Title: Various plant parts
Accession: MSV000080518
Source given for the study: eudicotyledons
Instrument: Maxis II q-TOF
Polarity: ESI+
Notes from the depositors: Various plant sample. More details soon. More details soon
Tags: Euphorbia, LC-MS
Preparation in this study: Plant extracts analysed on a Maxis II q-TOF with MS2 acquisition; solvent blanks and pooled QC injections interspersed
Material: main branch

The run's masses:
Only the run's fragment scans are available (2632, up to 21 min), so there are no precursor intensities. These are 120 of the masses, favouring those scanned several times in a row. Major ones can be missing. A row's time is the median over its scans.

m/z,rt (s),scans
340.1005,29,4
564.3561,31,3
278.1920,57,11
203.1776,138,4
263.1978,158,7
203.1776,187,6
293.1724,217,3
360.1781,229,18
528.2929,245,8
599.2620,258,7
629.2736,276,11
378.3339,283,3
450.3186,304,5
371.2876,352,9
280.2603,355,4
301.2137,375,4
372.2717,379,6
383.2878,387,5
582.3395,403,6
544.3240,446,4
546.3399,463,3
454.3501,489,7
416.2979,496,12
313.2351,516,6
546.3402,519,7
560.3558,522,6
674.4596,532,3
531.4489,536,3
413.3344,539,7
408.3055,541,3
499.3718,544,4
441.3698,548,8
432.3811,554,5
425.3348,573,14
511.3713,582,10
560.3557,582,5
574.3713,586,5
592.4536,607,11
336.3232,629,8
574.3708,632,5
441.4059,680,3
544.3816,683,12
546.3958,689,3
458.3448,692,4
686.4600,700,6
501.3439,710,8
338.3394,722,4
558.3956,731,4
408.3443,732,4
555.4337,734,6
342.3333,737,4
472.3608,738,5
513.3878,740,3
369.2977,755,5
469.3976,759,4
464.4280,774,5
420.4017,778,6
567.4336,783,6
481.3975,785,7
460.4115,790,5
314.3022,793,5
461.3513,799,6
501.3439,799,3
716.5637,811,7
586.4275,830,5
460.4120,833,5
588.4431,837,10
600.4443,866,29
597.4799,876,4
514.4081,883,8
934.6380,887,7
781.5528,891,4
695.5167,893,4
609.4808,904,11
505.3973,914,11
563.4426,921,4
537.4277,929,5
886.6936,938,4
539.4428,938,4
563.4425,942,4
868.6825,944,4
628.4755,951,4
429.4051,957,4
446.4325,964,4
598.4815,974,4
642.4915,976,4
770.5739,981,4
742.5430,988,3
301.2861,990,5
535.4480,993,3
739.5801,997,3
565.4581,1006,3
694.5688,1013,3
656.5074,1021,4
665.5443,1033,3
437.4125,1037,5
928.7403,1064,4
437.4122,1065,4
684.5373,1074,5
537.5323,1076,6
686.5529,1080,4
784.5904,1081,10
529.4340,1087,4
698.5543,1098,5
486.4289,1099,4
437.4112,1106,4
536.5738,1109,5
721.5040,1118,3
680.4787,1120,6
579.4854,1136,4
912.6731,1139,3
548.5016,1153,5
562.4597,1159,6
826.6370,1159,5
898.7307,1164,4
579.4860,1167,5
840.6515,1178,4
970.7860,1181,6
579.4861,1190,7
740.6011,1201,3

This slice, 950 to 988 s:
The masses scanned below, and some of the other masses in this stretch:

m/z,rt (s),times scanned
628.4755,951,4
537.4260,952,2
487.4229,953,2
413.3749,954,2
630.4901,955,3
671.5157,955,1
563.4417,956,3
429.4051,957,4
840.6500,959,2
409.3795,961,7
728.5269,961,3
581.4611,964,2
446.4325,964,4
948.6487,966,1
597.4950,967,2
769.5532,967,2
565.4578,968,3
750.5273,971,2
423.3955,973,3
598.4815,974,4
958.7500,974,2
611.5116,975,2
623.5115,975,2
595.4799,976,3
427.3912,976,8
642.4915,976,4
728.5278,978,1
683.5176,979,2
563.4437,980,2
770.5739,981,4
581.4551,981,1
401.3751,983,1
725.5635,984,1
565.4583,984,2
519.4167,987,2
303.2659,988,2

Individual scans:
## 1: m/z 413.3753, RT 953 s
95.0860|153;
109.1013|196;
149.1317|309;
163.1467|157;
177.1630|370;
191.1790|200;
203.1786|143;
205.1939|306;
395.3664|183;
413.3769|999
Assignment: Ion formula C29H49O+; adduct and structure open.
Assigned peaks:
95.0860 C7H11+
109.1013 C8H13+
149.1317 C11H17+
163.1467 C12H19+
177.1630 C13H21+
191.1790 C14H23+
203.1786 C15H23+
205.1939 C15H25+
395.3664 C29H47+ (loss of H2O)
413.3769 precursor

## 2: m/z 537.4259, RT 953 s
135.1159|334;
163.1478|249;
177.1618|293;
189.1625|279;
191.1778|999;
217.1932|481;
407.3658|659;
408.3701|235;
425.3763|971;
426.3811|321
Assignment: Ranked ion formulas (unconfirmed): C31H57N2O5+, score 0.23. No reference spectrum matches.

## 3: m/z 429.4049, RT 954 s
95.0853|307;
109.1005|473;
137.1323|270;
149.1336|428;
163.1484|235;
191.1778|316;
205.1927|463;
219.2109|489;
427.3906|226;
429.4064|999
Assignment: Ion C30H53O+, likely [M+H]+ of C30H52O; structure open.
Possible structures for C30H52O [M+H]+ (probability):
5% Diplopterol, CC(C)(O)C1CCC2(C)C1CCC1(C)C2CCC2C3(C)CCCC(C)(C)C3CCC21C
5% Epifriedelanol, CC1C(O)CCC2C1(C)CCC1C2(C)CCC2(C)C3CC(C)(C)CCC3(C)CCC12C
4% CC1CCC2(C)CCC3(C)C(CCC4C5(C)C(O)CCC(C)(C)C5CCC43C)C2C1C
4% moretan-29-ol, CC(CO)C1CCC2(C)C1CCC1(C)C2CCC2C3(C)CCCC(C)(C)C3CCC21C
3% Tetrahymanol, CC1(C)CCCC2(C)C1CCC1(C)C2CCC2C3(C)CCC(O)C(C)(C)C3CCC21C
79% none of these
Assigned peaks:
95.0853 C7H11+
109.1005 C8H13+
137.1323 C10H17+
149.1336 C11H17+
163.1484 C12H19+
191.1778 C14H23+
205.1927 C15H25+
219.2109 C16H27+
429.4064 precursor

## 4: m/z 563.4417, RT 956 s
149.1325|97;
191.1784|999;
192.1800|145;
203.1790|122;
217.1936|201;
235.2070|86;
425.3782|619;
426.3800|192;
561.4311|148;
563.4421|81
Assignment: Ranked ion formulas (unconfirmed): C33H59N2O5+, score 0.24. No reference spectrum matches.

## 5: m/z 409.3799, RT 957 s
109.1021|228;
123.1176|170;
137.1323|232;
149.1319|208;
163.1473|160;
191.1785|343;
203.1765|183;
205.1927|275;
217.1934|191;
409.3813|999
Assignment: Ion formula C30H49+; adduct and structure open.
Assigned peaks:
109.1021 C8H13+
123.1176 C9H15+
137.1323 C10H17+
149.1319 C11H17+
163.1473 C12H19+
191.1785 C14H23+
205.1927 C15H25+
217.1934 C16H25+ (loss of C14H24)
409.3813 precursor

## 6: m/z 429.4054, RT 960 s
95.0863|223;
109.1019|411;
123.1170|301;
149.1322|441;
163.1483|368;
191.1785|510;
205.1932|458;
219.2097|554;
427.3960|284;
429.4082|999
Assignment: Ion C30H53O+, likely [M+H]+ of C30H52O; structure open.
Possible structures for C30H52O [M+H]+ (probability):
5% Diplopterol, CC(C)(O)C1CCC2(C)C1CCC1(C)C2CCC2C3(C)CCCC(C)(C)C3CCC21C
5% Epifriedelanol, CC1C(O)CCC2C1(C)CCC1C2(C)CCC2(C)C3CC(C)(C)CCC3(C)CCC12C
4% CC1CCC2(C)CCC3(C)C(CCC4C5(C)C(O)CCC(C)(C)C5CCC43C)C2C1C
4% moretan-29-ol, CC(CO)C1CCC2(C)C1CCC1(C)C2CCC2C3(C)CCCC(C)(C)C3CCC21C
3% Tetrahymanol, CC1(C)CCCC2(C)C1CCC1(C)C2CCC2C3(C)CCC(O)C(C)(C)C3CCC21C
79% none of these
Assigned peaks:
95.0863 C7H11+
109.1019 C8H13+
123.1170 C9H15+
149.1322 C11H17+
163.1483 C12H19+
191.1785 C14H23+
205.1932 C15H25+
219.2097 C16H27+
429.4082 precursor

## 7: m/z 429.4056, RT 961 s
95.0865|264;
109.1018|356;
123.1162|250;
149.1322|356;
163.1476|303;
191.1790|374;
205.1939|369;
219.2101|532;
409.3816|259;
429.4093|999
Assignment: Ion C30H53O+, likely [M+H]+ of C30H52O; structure open.
Possible structures for C30H52O [M+H]+ (probability):
5% Diplopterol, CC(C)(O)C1CCC2(C)C1CCC1(C)C2CCC2C3(C)CCCC(C)(C)C3CCC21C
5% Epifriedelanol, CC1C(O)CCC2C1(C)CCC1C2(C)CCC2(C)C3CC(C)(C)CCC3(C)CCC12C
4% CC1CCC2(C)CCC3(C)C(CCC4C5(C)C(O)CCC(C)(C)C5CCC43C)C2C1C
4% moretan-29-ol, CC(CO)C1CCC2(C)C1CCC1(C)C2CCC2C3(C)CCCC(C)(C)C3CCC21C
3% Tetrahymanol, CC1(C)CCCC2(C)C1CCC1(C)C2CCC2C3(C)CCC(O)C(C)(C)C3CCC21C
79% none of these
Assigned peaks:
95.0865 C7H11+
109.1018 C8H13+
123.1162 C9H15+
149.1322 C11H17+
163.1476 C12H19+
191.1790 C14H23+
205.1939 C15H25+
219.2101 C16H27+
429.4093 precursor

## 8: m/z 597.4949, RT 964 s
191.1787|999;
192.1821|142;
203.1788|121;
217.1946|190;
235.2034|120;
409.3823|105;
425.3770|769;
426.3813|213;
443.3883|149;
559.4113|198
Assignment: No formula scored well. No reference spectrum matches.

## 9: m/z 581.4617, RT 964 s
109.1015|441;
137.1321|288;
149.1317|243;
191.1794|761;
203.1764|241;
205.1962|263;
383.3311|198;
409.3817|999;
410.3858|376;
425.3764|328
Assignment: Ion formula probably C38H61O4+. Another ion of the same compound would help confirm this.
Assigned peaks:
109.1015 C8H13+
137.1321 C10H17+
149.1317 C11H17+
191.1794 C14H23+
205.1962 C15H25+
383.3311 C27H43O+ (loss of C11H18O3)
409.3817 C30H49+ (loss of C8H12O4)
425.3764 C30H49O+ (loss of C8H12O3)

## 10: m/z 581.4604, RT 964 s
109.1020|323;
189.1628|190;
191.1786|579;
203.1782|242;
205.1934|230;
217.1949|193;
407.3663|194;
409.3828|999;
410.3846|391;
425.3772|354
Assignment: Ion formula probably C38H61O4+. Another ion of the same compound would help confirm this.
Assigned peaks:
109.1020 C8H13+
189.1628 C14H21+
191.1786 C14H23+
203.1782 C15H23+
205.1934 C15H25+
217.1949 C16H25+
407.3663 C30H47+ (loss of C8H14O4)
409.3828 C30H49+ (loss of C8H12O4)
425.3772 C30H49O+ (loss of C8H12O3)

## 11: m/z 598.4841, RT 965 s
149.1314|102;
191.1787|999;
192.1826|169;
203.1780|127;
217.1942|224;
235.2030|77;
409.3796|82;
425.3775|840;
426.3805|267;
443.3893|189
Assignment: Ion C38H64NO4+, likely [M+NH4]+ of C38H60O4; structure open.
Assigned peaks:
149.1314 C11H17+
191.1787 C14H23+
203.1780 C15H23+
217.1942 C16H25+
235.2030 C16H27O+
409.3796 C30H49+ (loss of C8H15NO4)
425.3775 C30H49O+ (loss of C8H15NO3)
443.3893 C30H51O2+ (loss of C8H13NO2)

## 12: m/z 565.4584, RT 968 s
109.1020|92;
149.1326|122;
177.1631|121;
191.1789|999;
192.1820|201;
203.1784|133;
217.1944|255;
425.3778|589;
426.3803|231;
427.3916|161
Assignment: Ion C38H61O3+, likely [M+H]+ of C38H60O3; structure open. Class: Prenol lipids.
Assigned peaks:
109.1020 C8H13+
149.1326 C11H17+
177.1631 C13H21+
191.1789 C14H23+
203.1784 C15H23+
217.1944 C16H25+
425.3778 C30H49O+ (loss of C8H12O2)
427.3916 C30H51O+ (loss of C8H10O2)

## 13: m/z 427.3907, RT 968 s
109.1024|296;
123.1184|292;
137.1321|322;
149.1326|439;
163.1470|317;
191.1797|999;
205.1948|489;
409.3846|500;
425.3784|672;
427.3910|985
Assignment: Ion formula C30H51O+; adduct and structure open. Class: Prenol lipids.
Assigned peaks:
109.1024 C8H13+
123.1184 C9H15+
137.1321 C10H17+
149.1326 C11H17+
163.1470 C12H19+
191.1797 C14H23+
205.1948 C15H25+
409.3846 C30H49+ (loss of H2O)
427.3910 precursor

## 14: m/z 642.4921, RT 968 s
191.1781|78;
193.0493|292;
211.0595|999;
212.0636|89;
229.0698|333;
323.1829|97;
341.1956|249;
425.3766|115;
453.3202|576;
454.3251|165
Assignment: Ion C36H68NO8+, likely [M+NH4]+ of C36H64O8; structure open.
Assigned peaks:
191.1781 C14H23+
193.0493 C10H9O4+
211.0595 C10H11O5+
229.0698 C10H13O6+
323.1829 C18H27O5+
341.1956 C18H29O6+
453.3202 C26H45O6+ (loss of C10H23NO2)

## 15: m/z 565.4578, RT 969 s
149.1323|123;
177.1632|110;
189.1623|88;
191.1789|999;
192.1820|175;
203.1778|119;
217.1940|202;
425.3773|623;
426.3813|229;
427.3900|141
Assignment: Ion C38H61O3+, likely [M+H]+ of C38H60O3; structure open. Class: Prenol lipids.
Assigned peaks:
149.1323 C11H17+
177.1632 C13H21+
189.1623 C14H21+
191.1789 C14H23+
203.1778 C15H23+
217.1940 C16H25+
425.3773 C30H49O+ (loss of C8H12O2)
427.3900 C30H51O+ (loss of C8H10O2)

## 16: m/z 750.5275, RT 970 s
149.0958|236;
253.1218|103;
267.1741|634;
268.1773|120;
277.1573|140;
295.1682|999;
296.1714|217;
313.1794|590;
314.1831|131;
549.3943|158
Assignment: Ranked ion formulas (unconfirmed): C39H77NO10P+, score 0.26. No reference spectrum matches.

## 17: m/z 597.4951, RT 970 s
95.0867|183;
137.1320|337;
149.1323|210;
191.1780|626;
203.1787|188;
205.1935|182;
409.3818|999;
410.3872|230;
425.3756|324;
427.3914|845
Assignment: Fragments with one fitting formula: 95.0867 C7H11+. No formula scored well. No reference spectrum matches.

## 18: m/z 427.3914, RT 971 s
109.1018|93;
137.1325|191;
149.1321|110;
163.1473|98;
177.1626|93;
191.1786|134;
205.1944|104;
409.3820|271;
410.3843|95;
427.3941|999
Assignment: Ion formula C30H51O+; adduct and structure open. Class: Prenol lipids.
Assigned peaks:
109.1018 C8H13+
137.1325 C10H17+
149.1321 C11H17+
163.1473 C12H19+
177.1626 C13H21+
191.1786 C14H23+
205.1944 C15H25+
409.3820 C30H49+ (loss of H2O)
427.3941 precursor

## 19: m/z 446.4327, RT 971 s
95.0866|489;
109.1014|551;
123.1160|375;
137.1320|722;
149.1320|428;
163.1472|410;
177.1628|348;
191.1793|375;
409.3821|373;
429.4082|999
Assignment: Ion C30H56NO+, likely [M+NH4]+ of C30H52O; structure open.
Assigned peaks:
95.0866 C7H11+
109.1014 C8H13+
123.1160 C9H15+
137.1320 C10H17+
149.1320 C11H17+
163.1472 C12H19+
177.1628 C13H21+
191.1793 C14H23+
429.4082 C30H53O+ (loss of NH3)

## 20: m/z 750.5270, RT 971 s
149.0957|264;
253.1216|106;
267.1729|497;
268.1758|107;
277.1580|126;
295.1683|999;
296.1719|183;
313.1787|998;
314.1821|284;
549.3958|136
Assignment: Ranked ion formulas (unconfirmed): C39H77NO10P+, score 0.21. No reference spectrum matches.

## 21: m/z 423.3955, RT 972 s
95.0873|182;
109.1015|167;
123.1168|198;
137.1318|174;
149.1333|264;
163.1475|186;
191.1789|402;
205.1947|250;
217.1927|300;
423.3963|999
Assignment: Ion formula probably C31H51+. This scan alone may not settle the call.
Assigned peaks:
109.1015 C8H13+
123.1168 C9H15+
137.1318 C10H17+
149.1333 C11H17+
163.1475 C12H19+
191.1789 C14H23+
205.1947 C15H25+
217.1927 C16H25+
423.3963 precursor

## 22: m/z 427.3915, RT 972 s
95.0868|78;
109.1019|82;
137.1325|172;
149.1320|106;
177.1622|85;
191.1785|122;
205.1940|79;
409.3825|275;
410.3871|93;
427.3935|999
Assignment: Ion formula C30H51O+; adduct and structure open. Class: Prenol lipids.
Assigned peaks:
95.0868 C7H11+
109.1019 C8H13+
137.1325 C10H17+
149.1320 C11H17+
177.1622 C13H21+
191.1785 C14H23+
205.1940 C15H25+
409.3825 C30H49+ (loss of H2O)
427.3935 precursor

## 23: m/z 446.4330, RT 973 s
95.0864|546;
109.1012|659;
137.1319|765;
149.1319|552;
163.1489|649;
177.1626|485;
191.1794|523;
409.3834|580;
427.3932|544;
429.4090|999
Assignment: Ion C30H56NO+, likely [M+NH4]+ of C30H52O; structure open.
Assigned peaks:
95.0864 C7H11+
109.1012 C8H13+
137.1319 C10H17+
149.1319 C11H17+
163.1489 C12H19+
177.1626 C13H21+
191.1794 C14H23+
429.4090 C30H53O+ (loss of NH3)

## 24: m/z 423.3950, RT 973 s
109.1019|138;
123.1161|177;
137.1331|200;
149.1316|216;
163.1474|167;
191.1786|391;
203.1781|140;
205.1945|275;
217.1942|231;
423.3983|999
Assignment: Ion formula probably C31H51+. This scan alone may not settle the call.
Assigned peaks:
109.1019 C8H13+
123.1161 C9H15+
137.1331 C10H17+
149.1316 C11H17+
163.1474 C12H19+
191.1786 C14H23+
203.1781 C15H23+
205.1945 C15H25+
217.1942 C16H25+
423.3983 precursor

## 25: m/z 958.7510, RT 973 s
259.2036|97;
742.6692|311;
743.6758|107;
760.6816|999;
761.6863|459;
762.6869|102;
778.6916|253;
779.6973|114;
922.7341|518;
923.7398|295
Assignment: Precursor loses 2 H2O to 922.7341, C6H12O6 to 778.6916. No formula scored well. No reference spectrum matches.

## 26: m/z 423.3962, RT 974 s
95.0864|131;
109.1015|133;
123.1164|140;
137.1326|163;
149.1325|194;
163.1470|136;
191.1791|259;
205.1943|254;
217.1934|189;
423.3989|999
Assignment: Ion formula probably C31H51+. This scan alone may not settle the call.
Assigned peaks:
95.0864 C7H11+
109.1015 C8H13+
123.1164 C9H15+
137.1326 C10H17+
149.1325 C11H17+
163.1470 C12H19+
191.1791 C14H23+
205.1943 C15H25+
217.1934 C16H25+
423.3989 precursor

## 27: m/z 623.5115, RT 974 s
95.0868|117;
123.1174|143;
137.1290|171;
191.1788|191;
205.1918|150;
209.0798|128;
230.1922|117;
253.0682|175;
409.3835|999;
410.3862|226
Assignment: Fragments with one fitting formula: 123.1174 C9H15+, 95.0868 C7H11+. No formula scored well. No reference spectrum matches.

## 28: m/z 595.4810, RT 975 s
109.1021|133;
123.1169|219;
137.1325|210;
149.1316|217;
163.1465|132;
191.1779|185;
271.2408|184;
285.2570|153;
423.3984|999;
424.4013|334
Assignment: Fragments with one fitting formula: 109.1021 C8H13+. No formula scored well. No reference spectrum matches.

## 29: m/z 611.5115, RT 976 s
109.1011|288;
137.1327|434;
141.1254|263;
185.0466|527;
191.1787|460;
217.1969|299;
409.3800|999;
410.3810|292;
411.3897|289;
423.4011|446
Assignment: Fragments with one fitting formula: 137.1327 C10H17+. No formula scored well. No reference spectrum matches.

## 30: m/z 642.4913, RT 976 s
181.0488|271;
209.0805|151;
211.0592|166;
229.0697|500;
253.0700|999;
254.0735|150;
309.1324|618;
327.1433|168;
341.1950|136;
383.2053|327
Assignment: Ion C36H68NO8+, likely [M+NH4]+ of C36H64O8; structure open.
Assigned peaks:
181.0488 C9H9O4+
209.0805 C11H13O4+
211.0592 C10H11O5+
229.0697 C10H13O6+
253.0700 C12H13O6+
309.1324 C16H21O6+
327.1433 C16H23O7+
341.1950 C18H29O6+

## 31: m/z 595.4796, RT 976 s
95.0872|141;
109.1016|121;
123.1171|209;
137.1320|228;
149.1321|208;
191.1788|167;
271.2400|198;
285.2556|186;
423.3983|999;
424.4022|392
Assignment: Fragments with one fitting formula: 123.1171 C9H15+, 109.1016 C8H13+, 95.0872 C7H11+. No formula scored well. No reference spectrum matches.

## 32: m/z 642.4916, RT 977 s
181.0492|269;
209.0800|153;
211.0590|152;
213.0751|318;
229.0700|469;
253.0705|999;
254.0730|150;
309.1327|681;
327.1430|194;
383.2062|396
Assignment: Ion C36H68NO8+, likely [M+NH4]+ of C36H64O8; structure open.
Assigned peaks:
181.0492 C9H9O4+
209.0800 C11H13O4+
211.0590 C10H11O5+
213.0751 C10H13O5+
229.0700 C10H13O6+
253.0705 C12H13O6+
309.1327 C16H21O6+
327.1430 C16H23O7+

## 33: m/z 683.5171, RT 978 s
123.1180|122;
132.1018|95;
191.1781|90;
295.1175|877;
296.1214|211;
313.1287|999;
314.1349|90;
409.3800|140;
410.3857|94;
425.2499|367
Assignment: Ion formula probably C38H71N2O8+. Another ion of the same compound would help confirm this.
Assigned peaks:
123.1180 C9H15+
132.1018 C6H14NO2+
191.1781 C14H23+
295.1175 C15H19O6+
313.1287 C15H21O7+
409.3800 C25H49N2O2+
425.2499 C23H37O7+

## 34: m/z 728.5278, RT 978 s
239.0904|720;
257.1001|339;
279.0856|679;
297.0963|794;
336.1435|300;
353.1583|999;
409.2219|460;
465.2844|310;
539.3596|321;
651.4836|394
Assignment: Ranked ion formulas (unconfirmed): C40H75NO8P+, score 0.09. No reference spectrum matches.

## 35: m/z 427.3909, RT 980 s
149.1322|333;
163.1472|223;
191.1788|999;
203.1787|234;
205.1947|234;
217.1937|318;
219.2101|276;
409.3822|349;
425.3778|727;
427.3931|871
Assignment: Ion C30H51O+, likely [M+H]+ of C30H50O; structure open. Class: Prenol lipids.
Assigned peaks:
149.1322 C11H17+
163.1472 C12H19+
191.1788 C14H23+
203.1787 C15H23+
205.1947 C15H25+
217.1937 C16H25+
219.2101 C16H27+
409.3822 C30H49+ (loss of H2O)
427.3931 precursor

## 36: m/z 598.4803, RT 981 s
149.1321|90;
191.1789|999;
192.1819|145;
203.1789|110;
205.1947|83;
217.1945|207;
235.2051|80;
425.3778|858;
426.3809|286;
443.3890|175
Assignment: Ion C38H64NO4+, likely [M+NH4]+ of C38H60O4; structure open.
Assigned peaks:
149.1321 C11H17+
191.1789 C14H23+
203.1789 C15H23+
205.1947 C15H25+
217.1945 C16H25+
235.2051 C16H27O+
425.3778 C30H49O+ (loss of C8H15NO3)
443.3890 C30H51O2+ (loss of C8H13NO2)

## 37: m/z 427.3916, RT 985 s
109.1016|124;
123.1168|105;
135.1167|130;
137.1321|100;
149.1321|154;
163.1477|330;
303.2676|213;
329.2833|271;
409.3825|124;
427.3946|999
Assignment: Ion formula C30H51O+; adduct and structure open.
Assigned peaks:
109.1016 C8H13+
123.1168 C9H15+
135.1167 C10H15+
137.1321 C10H17+
149.1321 C11H17+
163.1477 C12H19+
303.2676 C21H35O+ (loss of C9H16)
329.2833 C23H37O+ (loss of C7H14)
409.3825 C30H49+ (loss of H2O)
427.3946 precursor

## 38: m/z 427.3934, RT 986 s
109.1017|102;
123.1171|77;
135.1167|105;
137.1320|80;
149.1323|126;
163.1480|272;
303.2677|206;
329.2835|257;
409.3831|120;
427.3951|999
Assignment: Ion formula C30H51O+; adduct and structure open.
Assigned peaks:
109.1017 C8H13+
123.1171 C9H15+
135.1167 C10H15+
137.1320 C10H17+
149.1323 C11H17+
163.1480 C12H19+
303.2677 C21H35O+ (loss of C9H16)
329.2835 C23H37O+ (loss of C7H14)
409.3831 C30H49+ (loss of H2O)
427.3951 precursor

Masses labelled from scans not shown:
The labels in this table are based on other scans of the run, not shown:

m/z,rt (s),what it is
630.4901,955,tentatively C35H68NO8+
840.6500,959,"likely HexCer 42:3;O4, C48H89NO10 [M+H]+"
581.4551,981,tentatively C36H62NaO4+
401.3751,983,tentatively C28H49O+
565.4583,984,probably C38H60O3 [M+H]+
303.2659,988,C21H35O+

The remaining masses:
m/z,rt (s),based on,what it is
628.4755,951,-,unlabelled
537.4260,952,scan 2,unlabelled
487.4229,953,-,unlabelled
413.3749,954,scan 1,C29H49O+
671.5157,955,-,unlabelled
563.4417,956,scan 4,unlabelled
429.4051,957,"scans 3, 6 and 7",probably C30H52O [M+H]+
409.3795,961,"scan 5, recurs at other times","C30H49+ (perhaps background, or a peak's tail)"
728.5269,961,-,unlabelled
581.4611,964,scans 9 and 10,tentatively C38H61O4+
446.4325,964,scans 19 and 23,probably C30H52O [M+NH4]+
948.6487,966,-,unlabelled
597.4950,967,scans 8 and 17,unlabelled
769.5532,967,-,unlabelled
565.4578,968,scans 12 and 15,probably C38H60O3 [M+H]+
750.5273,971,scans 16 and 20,unlabelled
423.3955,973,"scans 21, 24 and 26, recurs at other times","tentatively C31H51+ (perhaps background, or a peak's tail)"
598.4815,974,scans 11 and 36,probably C38H60O4 [M+NH4]+
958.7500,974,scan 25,unlabelled
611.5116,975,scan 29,unlabelled
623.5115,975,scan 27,unlabelled
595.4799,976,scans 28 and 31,unlabelled
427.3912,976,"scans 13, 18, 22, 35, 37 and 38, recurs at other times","probably C30H50O [M+H]+ (perhaps background, or a peak's tail)"
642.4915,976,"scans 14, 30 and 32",probably C36H64O8 [M+NH4]+
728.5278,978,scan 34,unlabelled
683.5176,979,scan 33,tentatively C38H71N2O8+
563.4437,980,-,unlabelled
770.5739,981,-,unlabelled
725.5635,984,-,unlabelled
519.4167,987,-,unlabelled